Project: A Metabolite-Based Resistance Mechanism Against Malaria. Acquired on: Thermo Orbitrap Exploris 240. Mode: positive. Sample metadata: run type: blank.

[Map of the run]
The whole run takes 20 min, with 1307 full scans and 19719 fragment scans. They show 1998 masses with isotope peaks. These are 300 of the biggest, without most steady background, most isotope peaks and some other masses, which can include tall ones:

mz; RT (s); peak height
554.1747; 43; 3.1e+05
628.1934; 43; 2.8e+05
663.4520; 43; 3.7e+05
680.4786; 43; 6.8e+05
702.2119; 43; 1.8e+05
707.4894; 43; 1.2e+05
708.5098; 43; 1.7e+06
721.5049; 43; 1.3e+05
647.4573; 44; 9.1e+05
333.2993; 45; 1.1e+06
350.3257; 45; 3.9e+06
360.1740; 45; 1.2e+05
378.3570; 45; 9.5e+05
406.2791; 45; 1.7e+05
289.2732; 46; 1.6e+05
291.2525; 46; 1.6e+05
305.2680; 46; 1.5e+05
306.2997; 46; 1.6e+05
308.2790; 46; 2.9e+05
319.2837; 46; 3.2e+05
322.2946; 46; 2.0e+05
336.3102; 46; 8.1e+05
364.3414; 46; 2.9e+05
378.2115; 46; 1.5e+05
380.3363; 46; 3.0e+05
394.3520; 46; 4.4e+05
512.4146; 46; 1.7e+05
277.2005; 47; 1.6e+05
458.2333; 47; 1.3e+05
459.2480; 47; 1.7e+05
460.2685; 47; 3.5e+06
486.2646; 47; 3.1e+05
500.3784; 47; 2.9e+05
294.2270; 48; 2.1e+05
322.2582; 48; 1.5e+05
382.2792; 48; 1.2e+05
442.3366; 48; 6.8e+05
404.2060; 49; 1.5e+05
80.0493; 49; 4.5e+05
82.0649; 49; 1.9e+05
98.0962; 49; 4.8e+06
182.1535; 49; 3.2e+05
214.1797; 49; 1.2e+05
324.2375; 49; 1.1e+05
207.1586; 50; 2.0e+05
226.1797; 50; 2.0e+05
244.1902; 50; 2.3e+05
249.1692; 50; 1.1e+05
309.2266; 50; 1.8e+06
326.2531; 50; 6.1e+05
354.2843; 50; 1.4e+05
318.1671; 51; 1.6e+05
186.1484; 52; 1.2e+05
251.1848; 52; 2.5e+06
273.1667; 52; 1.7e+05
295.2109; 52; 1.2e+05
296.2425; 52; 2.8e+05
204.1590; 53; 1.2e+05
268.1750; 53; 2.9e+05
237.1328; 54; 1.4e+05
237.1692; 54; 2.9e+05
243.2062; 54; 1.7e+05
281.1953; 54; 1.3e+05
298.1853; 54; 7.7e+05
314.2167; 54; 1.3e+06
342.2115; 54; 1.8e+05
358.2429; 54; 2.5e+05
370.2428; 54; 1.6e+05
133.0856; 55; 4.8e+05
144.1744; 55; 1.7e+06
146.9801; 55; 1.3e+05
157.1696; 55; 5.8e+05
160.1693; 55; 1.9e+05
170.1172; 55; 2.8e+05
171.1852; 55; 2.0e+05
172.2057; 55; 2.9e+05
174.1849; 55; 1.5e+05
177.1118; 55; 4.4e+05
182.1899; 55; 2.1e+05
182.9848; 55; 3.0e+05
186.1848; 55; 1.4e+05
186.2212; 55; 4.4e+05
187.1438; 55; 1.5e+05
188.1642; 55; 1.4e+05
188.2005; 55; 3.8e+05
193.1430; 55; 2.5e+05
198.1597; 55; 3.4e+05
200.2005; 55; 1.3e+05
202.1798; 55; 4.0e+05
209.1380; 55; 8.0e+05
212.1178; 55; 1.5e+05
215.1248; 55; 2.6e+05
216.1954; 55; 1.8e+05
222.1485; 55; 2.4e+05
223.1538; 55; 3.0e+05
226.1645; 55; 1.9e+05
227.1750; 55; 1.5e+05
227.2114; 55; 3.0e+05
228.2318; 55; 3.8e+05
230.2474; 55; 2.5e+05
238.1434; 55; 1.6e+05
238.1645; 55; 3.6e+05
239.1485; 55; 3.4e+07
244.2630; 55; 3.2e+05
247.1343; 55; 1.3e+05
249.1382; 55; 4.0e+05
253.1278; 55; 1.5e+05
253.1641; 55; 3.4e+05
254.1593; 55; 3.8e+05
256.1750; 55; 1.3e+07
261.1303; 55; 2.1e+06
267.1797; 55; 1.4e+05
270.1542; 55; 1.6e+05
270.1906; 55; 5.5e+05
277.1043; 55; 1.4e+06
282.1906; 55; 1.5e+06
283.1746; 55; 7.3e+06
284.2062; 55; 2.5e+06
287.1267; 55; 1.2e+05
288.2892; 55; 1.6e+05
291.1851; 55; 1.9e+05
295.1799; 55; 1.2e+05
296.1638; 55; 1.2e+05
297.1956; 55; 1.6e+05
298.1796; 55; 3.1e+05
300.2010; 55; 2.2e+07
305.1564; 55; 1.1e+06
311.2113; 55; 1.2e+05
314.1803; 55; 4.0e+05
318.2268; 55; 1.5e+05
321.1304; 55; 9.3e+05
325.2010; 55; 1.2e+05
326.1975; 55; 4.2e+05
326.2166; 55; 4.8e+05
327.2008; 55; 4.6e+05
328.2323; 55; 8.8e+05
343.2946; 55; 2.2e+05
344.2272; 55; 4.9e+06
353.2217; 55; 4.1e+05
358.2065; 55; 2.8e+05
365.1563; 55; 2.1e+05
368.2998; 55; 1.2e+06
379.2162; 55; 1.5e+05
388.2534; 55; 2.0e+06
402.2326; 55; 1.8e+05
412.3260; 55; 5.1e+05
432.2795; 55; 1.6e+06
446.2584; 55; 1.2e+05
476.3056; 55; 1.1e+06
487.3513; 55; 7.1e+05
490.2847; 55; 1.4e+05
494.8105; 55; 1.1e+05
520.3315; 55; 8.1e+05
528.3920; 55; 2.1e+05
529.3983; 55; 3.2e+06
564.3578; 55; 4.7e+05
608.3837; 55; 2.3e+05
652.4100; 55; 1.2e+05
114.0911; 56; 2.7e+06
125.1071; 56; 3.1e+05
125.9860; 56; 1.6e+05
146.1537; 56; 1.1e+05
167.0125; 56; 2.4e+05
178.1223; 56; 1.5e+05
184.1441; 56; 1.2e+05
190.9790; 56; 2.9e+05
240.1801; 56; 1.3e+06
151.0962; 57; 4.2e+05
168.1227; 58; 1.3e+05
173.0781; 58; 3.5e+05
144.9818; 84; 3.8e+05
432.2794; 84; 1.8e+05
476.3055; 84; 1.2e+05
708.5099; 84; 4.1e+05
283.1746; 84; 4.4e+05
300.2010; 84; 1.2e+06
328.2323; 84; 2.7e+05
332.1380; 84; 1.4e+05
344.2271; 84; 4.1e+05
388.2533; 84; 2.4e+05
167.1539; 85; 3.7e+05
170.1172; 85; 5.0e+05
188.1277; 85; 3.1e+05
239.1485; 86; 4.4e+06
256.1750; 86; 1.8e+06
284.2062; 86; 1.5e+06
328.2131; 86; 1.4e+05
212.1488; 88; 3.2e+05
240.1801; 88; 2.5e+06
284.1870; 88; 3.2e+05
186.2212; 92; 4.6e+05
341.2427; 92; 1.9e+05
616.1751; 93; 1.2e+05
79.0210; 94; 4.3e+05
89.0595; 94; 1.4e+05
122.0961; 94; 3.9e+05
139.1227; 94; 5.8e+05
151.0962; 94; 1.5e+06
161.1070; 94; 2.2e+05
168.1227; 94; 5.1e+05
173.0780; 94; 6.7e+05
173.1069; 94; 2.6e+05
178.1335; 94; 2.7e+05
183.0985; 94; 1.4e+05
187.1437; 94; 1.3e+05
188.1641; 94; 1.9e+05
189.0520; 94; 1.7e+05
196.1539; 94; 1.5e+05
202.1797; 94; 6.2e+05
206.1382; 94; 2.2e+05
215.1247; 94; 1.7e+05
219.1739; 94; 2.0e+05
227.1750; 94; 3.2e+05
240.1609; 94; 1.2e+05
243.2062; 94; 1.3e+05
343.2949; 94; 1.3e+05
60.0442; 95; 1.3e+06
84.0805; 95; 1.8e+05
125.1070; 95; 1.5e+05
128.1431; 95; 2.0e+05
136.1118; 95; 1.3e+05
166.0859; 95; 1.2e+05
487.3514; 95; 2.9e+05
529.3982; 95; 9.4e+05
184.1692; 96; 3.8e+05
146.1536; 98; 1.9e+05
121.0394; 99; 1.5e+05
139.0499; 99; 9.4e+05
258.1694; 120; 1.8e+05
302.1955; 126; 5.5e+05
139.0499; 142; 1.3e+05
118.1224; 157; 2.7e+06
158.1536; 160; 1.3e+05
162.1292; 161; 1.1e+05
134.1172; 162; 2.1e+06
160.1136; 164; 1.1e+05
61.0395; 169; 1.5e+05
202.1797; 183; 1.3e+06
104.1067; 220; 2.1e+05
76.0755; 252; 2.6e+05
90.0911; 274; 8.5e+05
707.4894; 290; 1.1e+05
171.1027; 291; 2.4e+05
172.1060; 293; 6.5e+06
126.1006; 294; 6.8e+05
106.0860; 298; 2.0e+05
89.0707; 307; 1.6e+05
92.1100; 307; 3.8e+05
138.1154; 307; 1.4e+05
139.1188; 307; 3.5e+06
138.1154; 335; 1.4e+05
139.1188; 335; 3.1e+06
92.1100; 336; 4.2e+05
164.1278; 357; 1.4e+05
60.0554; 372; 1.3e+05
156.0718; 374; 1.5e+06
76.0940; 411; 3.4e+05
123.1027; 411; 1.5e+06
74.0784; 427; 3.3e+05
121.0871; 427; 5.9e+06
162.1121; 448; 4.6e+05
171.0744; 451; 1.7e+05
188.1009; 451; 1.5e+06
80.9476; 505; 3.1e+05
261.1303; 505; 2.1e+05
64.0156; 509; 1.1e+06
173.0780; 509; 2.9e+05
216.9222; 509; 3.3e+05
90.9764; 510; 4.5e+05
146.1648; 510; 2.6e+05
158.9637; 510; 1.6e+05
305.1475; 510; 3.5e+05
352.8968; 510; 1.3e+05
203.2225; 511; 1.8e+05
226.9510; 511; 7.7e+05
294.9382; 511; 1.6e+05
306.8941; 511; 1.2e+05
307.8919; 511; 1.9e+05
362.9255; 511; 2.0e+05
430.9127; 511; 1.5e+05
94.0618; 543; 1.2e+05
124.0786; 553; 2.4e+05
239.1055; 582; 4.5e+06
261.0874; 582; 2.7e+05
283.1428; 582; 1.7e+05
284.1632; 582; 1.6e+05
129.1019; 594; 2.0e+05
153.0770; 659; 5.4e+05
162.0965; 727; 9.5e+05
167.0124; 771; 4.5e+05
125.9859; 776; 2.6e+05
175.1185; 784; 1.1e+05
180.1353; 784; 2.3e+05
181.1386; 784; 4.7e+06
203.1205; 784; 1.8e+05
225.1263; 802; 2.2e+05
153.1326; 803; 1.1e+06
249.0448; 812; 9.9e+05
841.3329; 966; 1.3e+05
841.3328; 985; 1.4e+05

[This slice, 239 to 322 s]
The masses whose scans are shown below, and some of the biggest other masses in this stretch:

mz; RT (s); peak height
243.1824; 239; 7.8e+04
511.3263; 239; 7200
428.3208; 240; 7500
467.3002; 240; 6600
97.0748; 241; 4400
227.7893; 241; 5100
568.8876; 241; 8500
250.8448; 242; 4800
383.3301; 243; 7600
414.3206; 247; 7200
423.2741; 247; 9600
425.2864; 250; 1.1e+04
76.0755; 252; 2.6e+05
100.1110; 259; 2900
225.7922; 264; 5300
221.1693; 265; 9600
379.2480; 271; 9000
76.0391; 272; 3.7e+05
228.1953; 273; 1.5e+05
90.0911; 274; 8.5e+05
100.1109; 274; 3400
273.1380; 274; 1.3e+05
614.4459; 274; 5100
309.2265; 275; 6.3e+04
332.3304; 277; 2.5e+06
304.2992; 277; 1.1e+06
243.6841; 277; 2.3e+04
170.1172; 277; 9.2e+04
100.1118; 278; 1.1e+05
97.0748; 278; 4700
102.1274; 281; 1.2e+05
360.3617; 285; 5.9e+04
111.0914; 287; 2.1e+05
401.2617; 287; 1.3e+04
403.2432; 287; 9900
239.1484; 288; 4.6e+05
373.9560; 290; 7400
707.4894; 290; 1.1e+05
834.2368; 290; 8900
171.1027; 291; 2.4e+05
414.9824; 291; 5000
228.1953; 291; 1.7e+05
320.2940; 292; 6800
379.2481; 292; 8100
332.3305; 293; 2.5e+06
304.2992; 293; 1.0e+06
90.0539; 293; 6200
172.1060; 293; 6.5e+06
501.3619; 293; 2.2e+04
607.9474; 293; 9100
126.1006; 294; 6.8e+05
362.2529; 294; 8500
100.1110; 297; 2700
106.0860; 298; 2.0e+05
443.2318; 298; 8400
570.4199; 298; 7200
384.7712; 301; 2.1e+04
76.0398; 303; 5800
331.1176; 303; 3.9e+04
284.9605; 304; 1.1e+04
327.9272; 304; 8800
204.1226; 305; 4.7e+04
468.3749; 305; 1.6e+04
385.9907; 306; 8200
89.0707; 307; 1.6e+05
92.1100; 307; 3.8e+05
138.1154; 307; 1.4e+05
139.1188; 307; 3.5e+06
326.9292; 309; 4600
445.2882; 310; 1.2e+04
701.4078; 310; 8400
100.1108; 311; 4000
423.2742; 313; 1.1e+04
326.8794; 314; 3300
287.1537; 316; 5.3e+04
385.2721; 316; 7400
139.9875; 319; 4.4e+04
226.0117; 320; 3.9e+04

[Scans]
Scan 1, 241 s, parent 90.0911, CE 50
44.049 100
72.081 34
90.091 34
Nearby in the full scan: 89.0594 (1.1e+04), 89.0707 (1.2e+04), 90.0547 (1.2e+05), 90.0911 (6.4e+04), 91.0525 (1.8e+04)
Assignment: Likely formula C4H11NO ([M+H]+, ion C4H12NO+). Class: Organonitrogen compounds.
Candidates for C4H11NO [M+H]+, with the chance of each: Dimethylethanolamine, CN(C)CCO 38%; 2-(ethylamino)ethanol, CCNCCO 12%; 3-(methylamino)propan-1-ol, CNCCCO 4%; none of these 46%
Peaks: 90.091 = C4H12NO+ precursor; 72.081 = C4H10N+ (H2O lost); 44.049 = C2H6N+ (C2H6O lost)

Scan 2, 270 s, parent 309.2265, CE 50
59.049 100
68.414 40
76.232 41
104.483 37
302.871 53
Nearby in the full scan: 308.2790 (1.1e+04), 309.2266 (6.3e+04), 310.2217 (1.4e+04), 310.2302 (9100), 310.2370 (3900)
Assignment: Ion formula C15H33O6+; adduct and structure open. This scan alone may not settle the call. Much of the strong signal is not assigned to this ion.

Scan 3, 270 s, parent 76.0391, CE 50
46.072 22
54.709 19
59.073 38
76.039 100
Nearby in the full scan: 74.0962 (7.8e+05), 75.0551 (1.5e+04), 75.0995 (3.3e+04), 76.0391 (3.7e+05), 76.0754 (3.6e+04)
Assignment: Ion formula C2H6NO2+; adduct and structure open. This scan alone may not settle the call.

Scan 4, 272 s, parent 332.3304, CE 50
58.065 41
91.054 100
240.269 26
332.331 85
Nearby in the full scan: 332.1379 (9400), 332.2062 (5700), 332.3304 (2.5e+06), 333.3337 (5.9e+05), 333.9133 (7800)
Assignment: Benzyl-dimethyl-tetradecylammonium, CCCCCCCCCCCCCC[N+](C)(C)Cc1ccccc1 or a close isomer (C23H42N, [M]+). Class: Benzene and substituted derivatives.
Peaks: 332.331 = C23H42N+ precursor; 240.269 = C16H34N+ (C7H8 lost); 91.054 = C7H7+; 58.065 = C3H8N+

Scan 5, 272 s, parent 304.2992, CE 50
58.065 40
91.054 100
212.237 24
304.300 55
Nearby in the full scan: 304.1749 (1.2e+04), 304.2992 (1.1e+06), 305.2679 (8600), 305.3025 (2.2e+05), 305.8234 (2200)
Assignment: Ion formula C21H38N+; adduct and structure open. Class: Benzene and substituted derivatives.
Peaks: 304.300 = C21H38N+ precursor; 212.237 = C14H30N+ (C7H8 lost); 91.054 = C7H7+; 58.065 = C3H8N+

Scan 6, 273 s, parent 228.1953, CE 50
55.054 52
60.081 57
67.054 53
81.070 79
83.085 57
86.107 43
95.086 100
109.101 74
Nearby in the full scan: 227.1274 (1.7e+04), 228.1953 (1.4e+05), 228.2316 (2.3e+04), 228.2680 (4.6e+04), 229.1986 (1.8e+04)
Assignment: Ion formula C13H26NO2+; adduct and structure open.
Peaks: 109.101 = C8H13+; 95.086 = C7H11+; 83.085 = C6H11+; 81.070 = C6H9+; 67.054 = C5H7+; 60.081 = C3H10N+; 55.054 = C4H7+

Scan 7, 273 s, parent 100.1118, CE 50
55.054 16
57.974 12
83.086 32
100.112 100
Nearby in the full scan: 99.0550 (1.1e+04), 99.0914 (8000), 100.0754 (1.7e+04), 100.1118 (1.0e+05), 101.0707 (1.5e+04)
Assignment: Ion formula C6H14N+; adduct and structure open.
Peaks: 100.112 = C6H14N+ precursor; 83.086 = C6H11+ (NH3 lost); 55.054 = C4H7+ (C2H7N lost)

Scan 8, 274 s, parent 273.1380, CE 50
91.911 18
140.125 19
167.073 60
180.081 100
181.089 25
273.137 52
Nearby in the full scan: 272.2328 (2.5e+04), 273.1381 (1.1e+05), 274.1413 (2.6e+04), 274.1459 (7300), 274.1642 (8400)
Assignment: Tentative composition C19H17N2+.
Peaks: 273.137 = C19H17N2+ precursor; 181.089 = C13H11N+•; 180.081 = C13H10N+ (C6H7N lost); 167.073 = C12H9N+•

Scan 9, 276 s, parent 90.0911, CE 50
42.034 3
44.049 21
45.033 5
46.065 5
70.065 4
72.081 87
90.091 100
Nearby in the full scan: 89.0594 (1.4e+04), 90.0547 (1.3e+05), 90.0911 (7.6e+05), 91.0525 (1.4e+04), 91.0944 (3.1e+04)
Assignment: Likely formula C4H11NO ([M+H]+, ion C4H12NO+).
Candidates for C4H11NO [M+H]+, with the chance of each: Dimethylethanolamine, CN(C)CCO 40%; 4-Amino-1-butanol, NCCCCO 9%; 3-aminobutan-2-ol, CC(N)C(C)O 4%; none of these 47%
Peaks: 90.091 = C4H12NO+ precursor; 72.081 = C4H10N+ (H2O lost); 46.065 = C2H8N+ (C2H4O lost); 45.033 = C2H5O+ (C2H7N lost); 44.049 = C2H6N+ (C2H6O lost)

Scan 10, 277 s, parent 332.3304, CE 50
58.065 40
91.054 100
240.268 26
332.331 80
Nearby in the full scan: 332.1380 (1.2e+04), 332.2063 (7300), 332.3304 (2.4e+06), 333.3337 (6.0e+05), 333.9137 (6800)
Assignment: Benzyl-dimethyl-tetradecylammonium, CCCCCCCCCCCCCC[N+](C)(C)Cc1ccccc1 or a close isomer (C23H42N, [M]+). Class: Benzene and substituted derivatives.
Peaks: 332.331 = C23H42N+ precursor; 240.268 = C16H34N+ (C7H8 lost); 91.054 = C7H7+; 58.065 = C3H8N+

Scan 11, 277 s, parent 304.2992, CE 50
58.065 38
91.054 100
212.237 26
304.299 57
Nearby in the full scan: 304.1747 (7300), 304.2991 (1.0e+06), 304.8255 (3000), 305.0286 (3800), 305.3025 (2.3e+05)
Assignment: Benzododecinium, CCCCCCCCCCCC[N+](C)(C)Cc1ccccc1 or a close isomer (C21H38N, [M]+). Class: Benzene and substituted derivatives.
Peaks: 304.299 = C21H38N+ precursor; 212.237 = C14H30N+ (C7H8 lost); 91.054 = C7H7+; 58.065 = C3H8N+

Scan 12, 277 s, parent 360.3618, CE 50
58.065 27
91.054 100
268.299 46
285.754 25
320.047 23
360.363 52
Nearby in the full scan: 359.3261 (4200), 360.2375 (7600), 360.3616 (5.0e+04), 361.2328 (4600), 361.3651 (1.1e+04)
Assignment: Ion formula C25H46N+; adduct and structure open. Class: Benzene and substituted derivatives.
Peaks: 360.363 = C25H46N+ precursor; 268.299 = C18H38N+ (C7H8 lost); 91.054 = C7H7+; 58.065 = C3H8N+

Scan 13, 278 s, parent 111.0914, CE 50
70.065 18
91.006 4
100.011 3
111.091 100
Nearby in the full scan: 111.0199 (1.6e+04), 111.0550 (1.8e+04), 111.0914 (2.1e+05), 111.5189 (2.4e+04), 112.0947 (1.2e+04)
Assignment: Ion formula C6H11N2+; adduct and structure open.
Peaks: 111.091 = C6H11N2+ precursor; 70.065 = C4H8N+ (C2H3N lost)

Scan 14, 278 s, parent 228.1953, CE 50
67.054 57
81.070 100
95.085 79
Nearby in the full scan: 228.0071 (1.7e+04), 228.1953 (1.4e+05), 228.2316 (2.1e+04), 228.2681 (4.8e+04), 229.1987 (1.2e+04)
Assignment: Ion formula C13H26NO2+; adduct and structure open.
Peaks: 95.085 = C7H11+; 81.070 = C6H9+; 67.054 = C5H7+

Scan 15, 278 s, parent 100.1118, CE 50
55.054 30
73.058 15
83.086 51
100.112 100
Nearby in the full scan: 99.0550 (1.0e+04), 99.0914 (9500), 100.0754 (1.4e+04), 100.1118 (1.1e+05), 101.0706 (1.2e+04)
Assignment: Ion formula C6H14N+; adduct and structure open.
Peaks: 100.112 = C6H14N+ precursor; 83.086 = C6H11+ (NH3 lost); 55.054 = C4H7+ (C2H7N lost)

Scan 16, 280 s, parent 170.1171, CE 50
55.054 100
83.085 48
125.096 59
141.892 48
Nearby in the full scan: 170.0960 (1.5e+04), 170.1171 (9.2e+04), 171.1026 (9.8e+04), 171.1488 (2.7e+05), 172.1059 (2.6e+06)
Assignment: Ion formula C9H16NO2+; adduct and structure open.
Peaks: 125.096 = C8H13O+ (CH3NO lost); 83.085 = C6H11+ (C3H5NO2 lost); 55.054 = C4H7+

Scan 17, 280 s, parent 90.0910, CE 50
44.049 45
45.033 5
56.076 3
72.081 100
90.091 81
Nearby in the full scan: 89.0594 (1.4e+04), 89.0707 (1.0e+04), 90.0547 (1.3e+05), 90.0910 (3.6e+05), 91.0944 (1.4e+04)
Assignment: Likely formula C4H11NO ([M+H]+, ion C4H12NO+). Class: Organonitrogen compounds.
Candidates for C4H11NO [M+H]+, with the chance of each: 2-(ethylamino)ethanol, CCNCCO 27%; Dimethylethanolamine, CN(C)CCO 27%; none of these 46%
Peaks: 90.091 = C4H12NO+ precursor; 72.081 = C4H10N+ (H2O lost); 45.033 = C2H5O+ (C2H7N lost); 44.049 = C2H6N+ (C2H6O lost)

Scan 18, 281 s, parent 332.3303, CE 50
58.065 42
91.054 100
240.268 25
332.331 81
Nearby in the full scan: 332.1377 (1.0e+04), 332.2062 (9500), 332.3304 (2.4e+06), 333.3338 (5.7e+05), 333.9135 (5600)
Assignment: Benzyl-dimethyl-tetradecylammonium, CCCCCCCCCCCCCC[N+](C)(C)Cc1ccccc1 or a close isomer (C23H42N, [M]+). Class: Benzene and substituted derivatives.
Peaks: 332.331 = C23H42N+ precursor; 240.268 = C16H34N+ (C7H8 lost); 91.054 = C7H7+; 58.065 = C3H8N+

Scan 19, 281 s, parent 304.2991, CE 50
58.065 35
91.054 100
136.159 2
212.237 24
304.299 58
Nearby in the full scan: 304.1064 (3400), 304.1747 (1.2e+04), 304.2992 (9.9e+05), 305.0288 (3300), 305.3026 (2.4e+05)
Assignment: Benzododecinium, CCCCCCCCCCCC[N+](C)(C)Cc1ccccc1 or a close isomer (C21H38N, [M]+). Class: Benzene and substituted derivatives.
Peaks: 304.299 = C21H38N+ precursor; 212.237 = C14H30N+ (C7H8 lost); 91.054 = C7H7+; 58.065 = C3H8N+

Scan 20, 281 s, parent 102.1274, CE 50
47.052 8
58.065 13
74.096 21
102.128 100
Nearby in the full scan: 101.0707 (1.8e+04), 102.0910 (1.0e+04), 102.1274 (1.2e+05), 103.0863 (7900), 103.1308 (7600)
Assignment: Ion formula C6H16N+; adduct and structure open. Class: Organonitrogen compounds.
Candidates for C6H15N [M+H]+, with the chance of each: Triethylamine, CCN(CC)CC 30%; hexylamine, CCCCCCN 10%; none of these 60%
Peaks: 102.128 = C6H16N+ precursor; 74.096 = C4H12N+ (C2H4 lost); 58.065 = C3H8N+ (C3H8 lost)

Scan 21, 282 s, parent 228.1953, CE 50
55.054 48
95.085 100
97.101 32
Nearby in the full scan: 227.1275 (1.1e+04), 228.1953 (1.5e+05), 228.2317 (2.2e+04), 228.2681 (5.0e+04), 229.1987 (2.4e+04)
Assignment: Ion formula C13H26NO2+; adduct and structure open.
Peaks: 97.101 = C7H13+; 95.085 = C7H11+; 55.054 = C4H7+

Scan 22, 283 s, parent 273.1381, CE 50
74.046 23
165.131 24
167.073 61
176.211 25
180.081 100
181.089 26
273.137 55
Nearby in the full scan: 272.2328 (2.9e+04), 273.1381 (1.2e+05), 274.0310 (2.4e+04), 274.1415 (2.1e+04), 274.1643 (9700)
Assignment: Ion formula C19H17N2+; adduct and structure open.
Peaks: 273.137 = C19H17N2+ precursor; 181.089 = C13H11N+•; 180.081 = C13H10N+ (C6H7N lost); 167.073 = C12H9N+•

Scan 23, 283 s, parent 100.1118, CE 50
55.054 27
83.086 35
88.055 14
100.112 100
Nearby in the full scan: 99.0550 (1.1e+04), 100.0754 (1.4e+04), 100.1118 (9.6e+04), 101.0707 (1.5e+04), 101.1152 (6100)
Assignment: Ion formula C6H14N+; adduct and structure open.
Peaks: 100.112 = C6H14N+ precursor; 83.086 = C6H11+ (NH3 lost); 55.054 = C4H7+ (C2H7N lost)

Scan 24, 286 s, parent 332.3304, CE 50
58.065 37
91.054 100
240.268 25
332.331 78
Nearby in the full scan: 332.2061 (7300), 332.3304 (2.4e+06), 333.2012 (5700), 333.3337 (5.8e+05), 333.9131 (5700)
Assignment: Ion formula C23H42N+; adduct and structure open. Class: Benzene and substituted derivatives.
Peaks: 332.331 = C23H42N+ precursor; 240.268 = C16H34N+ (C7H8 lost); 91.054 = C7H7+; 58.065 = C3H8N+

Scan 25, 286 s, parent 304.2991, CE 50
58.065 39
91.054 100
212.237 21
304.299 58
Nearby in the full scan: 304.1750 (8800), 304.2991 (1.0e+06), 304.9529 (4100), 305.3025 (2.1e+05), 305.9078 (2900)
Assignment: Ion formula C21H38N+; adduct and structure open. Class: Benzene and substituted derivatives.
Peaks: 304.299 = C21H38N+ precursor; 212.237 = C14H30N+ (C7H8 lost); 91.054 = C7H7+; 58.065 = C3H8N+

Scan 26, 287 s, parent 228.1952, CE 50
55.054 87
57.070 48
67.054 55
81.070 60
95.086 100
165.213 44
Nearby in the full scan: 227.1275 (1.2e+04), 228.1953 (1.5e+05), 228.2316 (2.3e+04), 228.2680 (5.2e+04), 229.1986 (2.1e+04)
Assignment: Ion formula C13H26NO2+; adduct and structure open.
Peaks: 95.086 = C7H11+; 81.070 = C6H9+; 67.054 = C5H7+; 57.070 = C4H9+; 55.054 = C4H7+

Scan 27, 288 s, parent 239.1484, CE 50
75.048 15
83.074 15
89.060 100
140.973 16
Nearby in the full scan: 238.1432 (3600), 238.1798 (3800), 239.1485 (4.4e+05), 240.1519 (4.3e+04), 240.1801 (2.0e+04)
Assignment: Ion formula C10H23O6+; adduct and structure open.
Candidates for C10H22O6 [M+H]+, with the chance of each: pentaethylene glycol, OCCOCCOCCOCCOCCO 36%; none of these 64%
Peaks: 89.060 = C4H9O2+

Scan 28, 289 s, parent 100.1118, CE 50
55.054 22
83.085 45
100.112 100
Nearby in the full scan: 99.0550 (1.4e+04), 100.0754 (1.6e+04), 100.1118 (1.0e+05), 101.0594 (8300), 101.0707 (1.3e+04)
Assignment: Ion formula C6H14N+; adduct and structure open.
Peaks: 100.112 = C6H14N+ precursor; 83.085 = C6H11+ (NH3 lost); 55.054 = C4H7+ (C2H7N lost)

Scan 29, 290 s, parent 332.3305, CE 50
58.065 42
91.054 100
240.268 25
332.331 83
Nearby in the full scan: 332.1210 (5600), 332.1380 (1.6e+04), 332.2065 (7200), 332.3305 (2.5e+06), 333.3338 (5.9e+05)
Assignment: Benzyl-dimethyl-tetradecylammonium, CCCCCCCCCCCCCC[N+](C)(C)Cc1ccccc1 or a close isomer (C23H42N, [M]+). Class: Benzene and substituted derivatives.
Peaks: 332.331 = C23H42N+ precursor; 240.268 = C16H34N+ (C7H8 lost); 91.054 = C7H7+; 58.065 = C3H8N+

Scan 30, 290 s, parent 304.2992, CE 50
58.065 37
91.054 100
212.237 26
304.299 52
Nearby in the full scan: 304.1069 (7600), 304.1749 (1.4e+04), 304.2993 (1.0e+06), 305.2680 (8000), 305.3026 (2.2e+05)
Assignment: Benzododecinium, CCCCCCCCCCCC[N+](C)(C)Cc1ccccc1 or a close isomer (C21H38N, [M]+). Class: Benzene and substituted derivatives.
Peaks: 304.299 = C21H38N+ precursor; 212.237 = C14H30N+ (C7H8 lost); 91.054 = C7H7+; 58.065 = C3H8N+

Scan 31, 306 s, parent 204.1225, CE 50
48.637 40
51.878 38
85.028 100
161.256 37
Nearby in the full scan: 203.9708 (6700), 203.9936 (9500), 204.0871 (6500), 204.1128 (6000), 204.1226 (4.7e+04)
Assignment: Ion formula C9H18NO4+; adduct and structure open. This scan alone may not settle the call. Much of the strong signal is not assigned to this ion.

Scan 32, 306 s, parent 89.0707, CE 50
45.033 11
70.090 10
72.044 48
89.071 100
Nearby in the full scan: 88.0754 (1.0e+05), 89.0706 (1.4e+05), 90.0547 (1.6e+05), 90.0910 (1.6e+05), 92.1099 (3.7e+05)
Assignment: Ion formula C3H9N2O+; adduct and structure open. May be an in-source fragment.
Peaks: 89.071 = C3H9N2O+ precursor; 72.044 = C3H6NO+ (NH3 lost); 45.033 = C2H5O+ (CH4N2 lost)

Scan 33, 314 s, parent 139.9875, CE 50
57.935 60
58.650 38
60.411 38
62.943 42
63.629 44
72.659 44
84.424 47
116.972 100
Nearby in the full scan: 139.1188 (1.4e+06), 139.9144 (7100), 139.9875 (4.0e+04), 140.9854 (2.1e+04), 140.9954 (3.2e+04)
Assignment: Reads as inorganic or metal-containing ion. This scan alone may not settle the call.

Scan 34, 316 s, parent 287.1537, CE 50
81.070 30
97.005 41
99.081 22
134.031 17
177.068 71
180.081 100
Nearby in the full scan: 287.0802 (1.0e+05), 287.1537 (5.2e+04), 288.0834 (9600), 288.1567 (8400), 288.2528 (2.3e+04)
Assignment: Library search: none. No formula scored well. The spectrum may be mixed.

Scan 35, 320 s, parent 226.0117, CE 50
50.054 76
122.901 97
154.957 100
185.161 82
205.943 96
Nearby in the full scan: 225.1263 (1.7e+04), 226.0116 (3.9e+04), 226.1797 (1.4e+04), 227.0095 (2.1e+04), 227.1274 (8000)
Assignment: Reads as inorganic or metal-containing ion.

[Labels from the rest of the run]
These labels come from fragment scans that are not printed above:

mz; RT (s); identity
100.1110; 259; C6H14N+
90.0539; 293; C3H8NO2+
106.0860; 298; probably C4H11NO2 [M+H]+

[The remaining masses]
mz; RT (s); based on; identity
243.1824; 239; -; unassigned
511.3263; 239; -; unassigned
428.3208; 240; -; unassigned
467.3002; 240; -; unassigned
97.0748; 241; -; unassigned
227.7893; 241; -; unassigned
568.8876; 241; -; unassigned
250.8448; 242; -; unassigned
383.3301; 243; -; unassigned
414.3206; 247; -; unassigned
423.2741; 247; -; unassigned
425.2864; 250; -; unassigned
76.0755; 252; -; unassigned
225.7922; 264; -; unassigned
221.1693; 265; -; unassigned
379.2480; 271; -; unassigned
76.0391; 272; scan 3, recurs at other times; probably C2H6NO2+ (perhaps background, or a peak's tail)
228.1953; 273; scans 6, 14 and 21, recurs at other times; C13H26NO2+ (perhaps background, or a peak's tail)
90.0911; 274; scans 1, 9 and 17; probably C4H11NO [M+H]+
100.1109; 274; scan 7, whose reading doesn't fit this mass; unassigned
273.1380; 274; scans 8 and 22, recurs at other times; tentatively C19H17N2+ (perhaps background, or a peak's tail)
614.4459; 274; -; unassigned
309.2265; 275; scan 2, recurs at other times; probably C15H33O6+ (the spectrum may be mixed) (perhaps background, or a peak's tail)
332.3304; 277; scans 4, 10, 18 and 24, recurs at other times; Benzyl-dimethyl-tetradecylammonium or an isomer, C23H42N [M]+, usually a lab contaminant (perhaps background, or a peak's tail)
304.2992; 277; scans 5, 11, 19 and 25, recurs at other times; Benzododecinium or an isomer, C21H38N [M]+, usually a lab contaminant (perhaps background, or a peak's tail)
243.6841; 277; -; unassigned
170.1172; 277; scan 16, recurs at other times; C9H16NO2+ (perhaps background, or a peak's tail)
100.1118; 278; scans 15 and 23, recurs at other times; C6H14N+ (perhaps background, or a peak's tail)
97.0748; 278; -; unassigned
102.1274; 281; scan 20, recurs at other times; C6H16N+ (perhaps background, or a peak's tail)
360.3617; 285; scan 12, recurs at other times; C25H46N+ (perhaps background, or a peak's tail)
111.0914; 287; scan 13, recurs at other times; C6H11N2+ (perhaps background, or a peak's tail)
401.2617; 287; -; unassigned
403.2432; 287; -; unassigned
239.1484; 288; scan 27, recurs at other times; C10H23O6+ (perhaps background, or a peak's tail)
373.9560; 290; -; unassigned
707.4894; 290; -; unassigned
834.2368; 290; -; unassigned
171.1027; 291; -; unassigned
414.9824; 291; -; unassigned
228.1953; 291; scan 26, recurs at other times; C13H26NO2+ (perhaps background, or a peak's tail)
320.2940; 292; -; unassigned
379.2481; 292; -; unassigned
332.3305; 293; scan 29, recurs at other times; Benzyl-dimethyl-tetradecylammonium or an isomer, C23H42N [M]+, usually a lab contaminant (perhaps background, or a peak's tail)
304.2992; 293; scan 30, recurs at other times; Benzododecinium or an isomer, C21H38N [M]+, usually a lab contaminant (perhaps background, or a peak's tail)
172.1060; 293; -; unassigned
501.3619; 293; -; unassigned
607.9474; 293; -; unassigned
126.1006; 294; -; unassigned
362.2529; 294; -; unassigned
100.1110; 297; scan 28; C6H14N+
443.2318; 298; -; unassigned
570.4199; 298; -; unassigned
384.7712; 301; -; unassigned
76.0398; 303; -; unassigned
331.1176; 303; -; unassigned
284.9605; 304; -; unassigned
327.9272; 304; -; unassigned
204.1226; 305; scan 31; probably C9H18NO4+ (the spectrum may be mixed)
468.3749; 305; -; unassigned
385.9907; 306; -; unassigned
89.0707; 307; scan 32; C3H9N2O+
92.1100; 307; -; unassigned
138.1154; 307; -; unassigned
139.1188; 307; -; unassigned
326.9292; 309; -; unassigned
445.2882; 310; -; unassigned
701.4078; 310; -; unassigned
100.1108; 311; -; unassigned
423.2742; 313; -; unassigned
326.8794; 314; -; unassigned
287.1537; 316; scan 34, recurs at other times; unassigned (perhaps background, or a peak's tail)
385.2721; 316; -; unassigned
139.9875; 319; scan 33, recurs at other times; probably an inorganic or metal-containing ion (perhaps background, or a peak's tail)
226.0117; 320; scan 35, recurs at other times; probably an inorganic or metal-containing ion (perhaps background, or a peak's tail)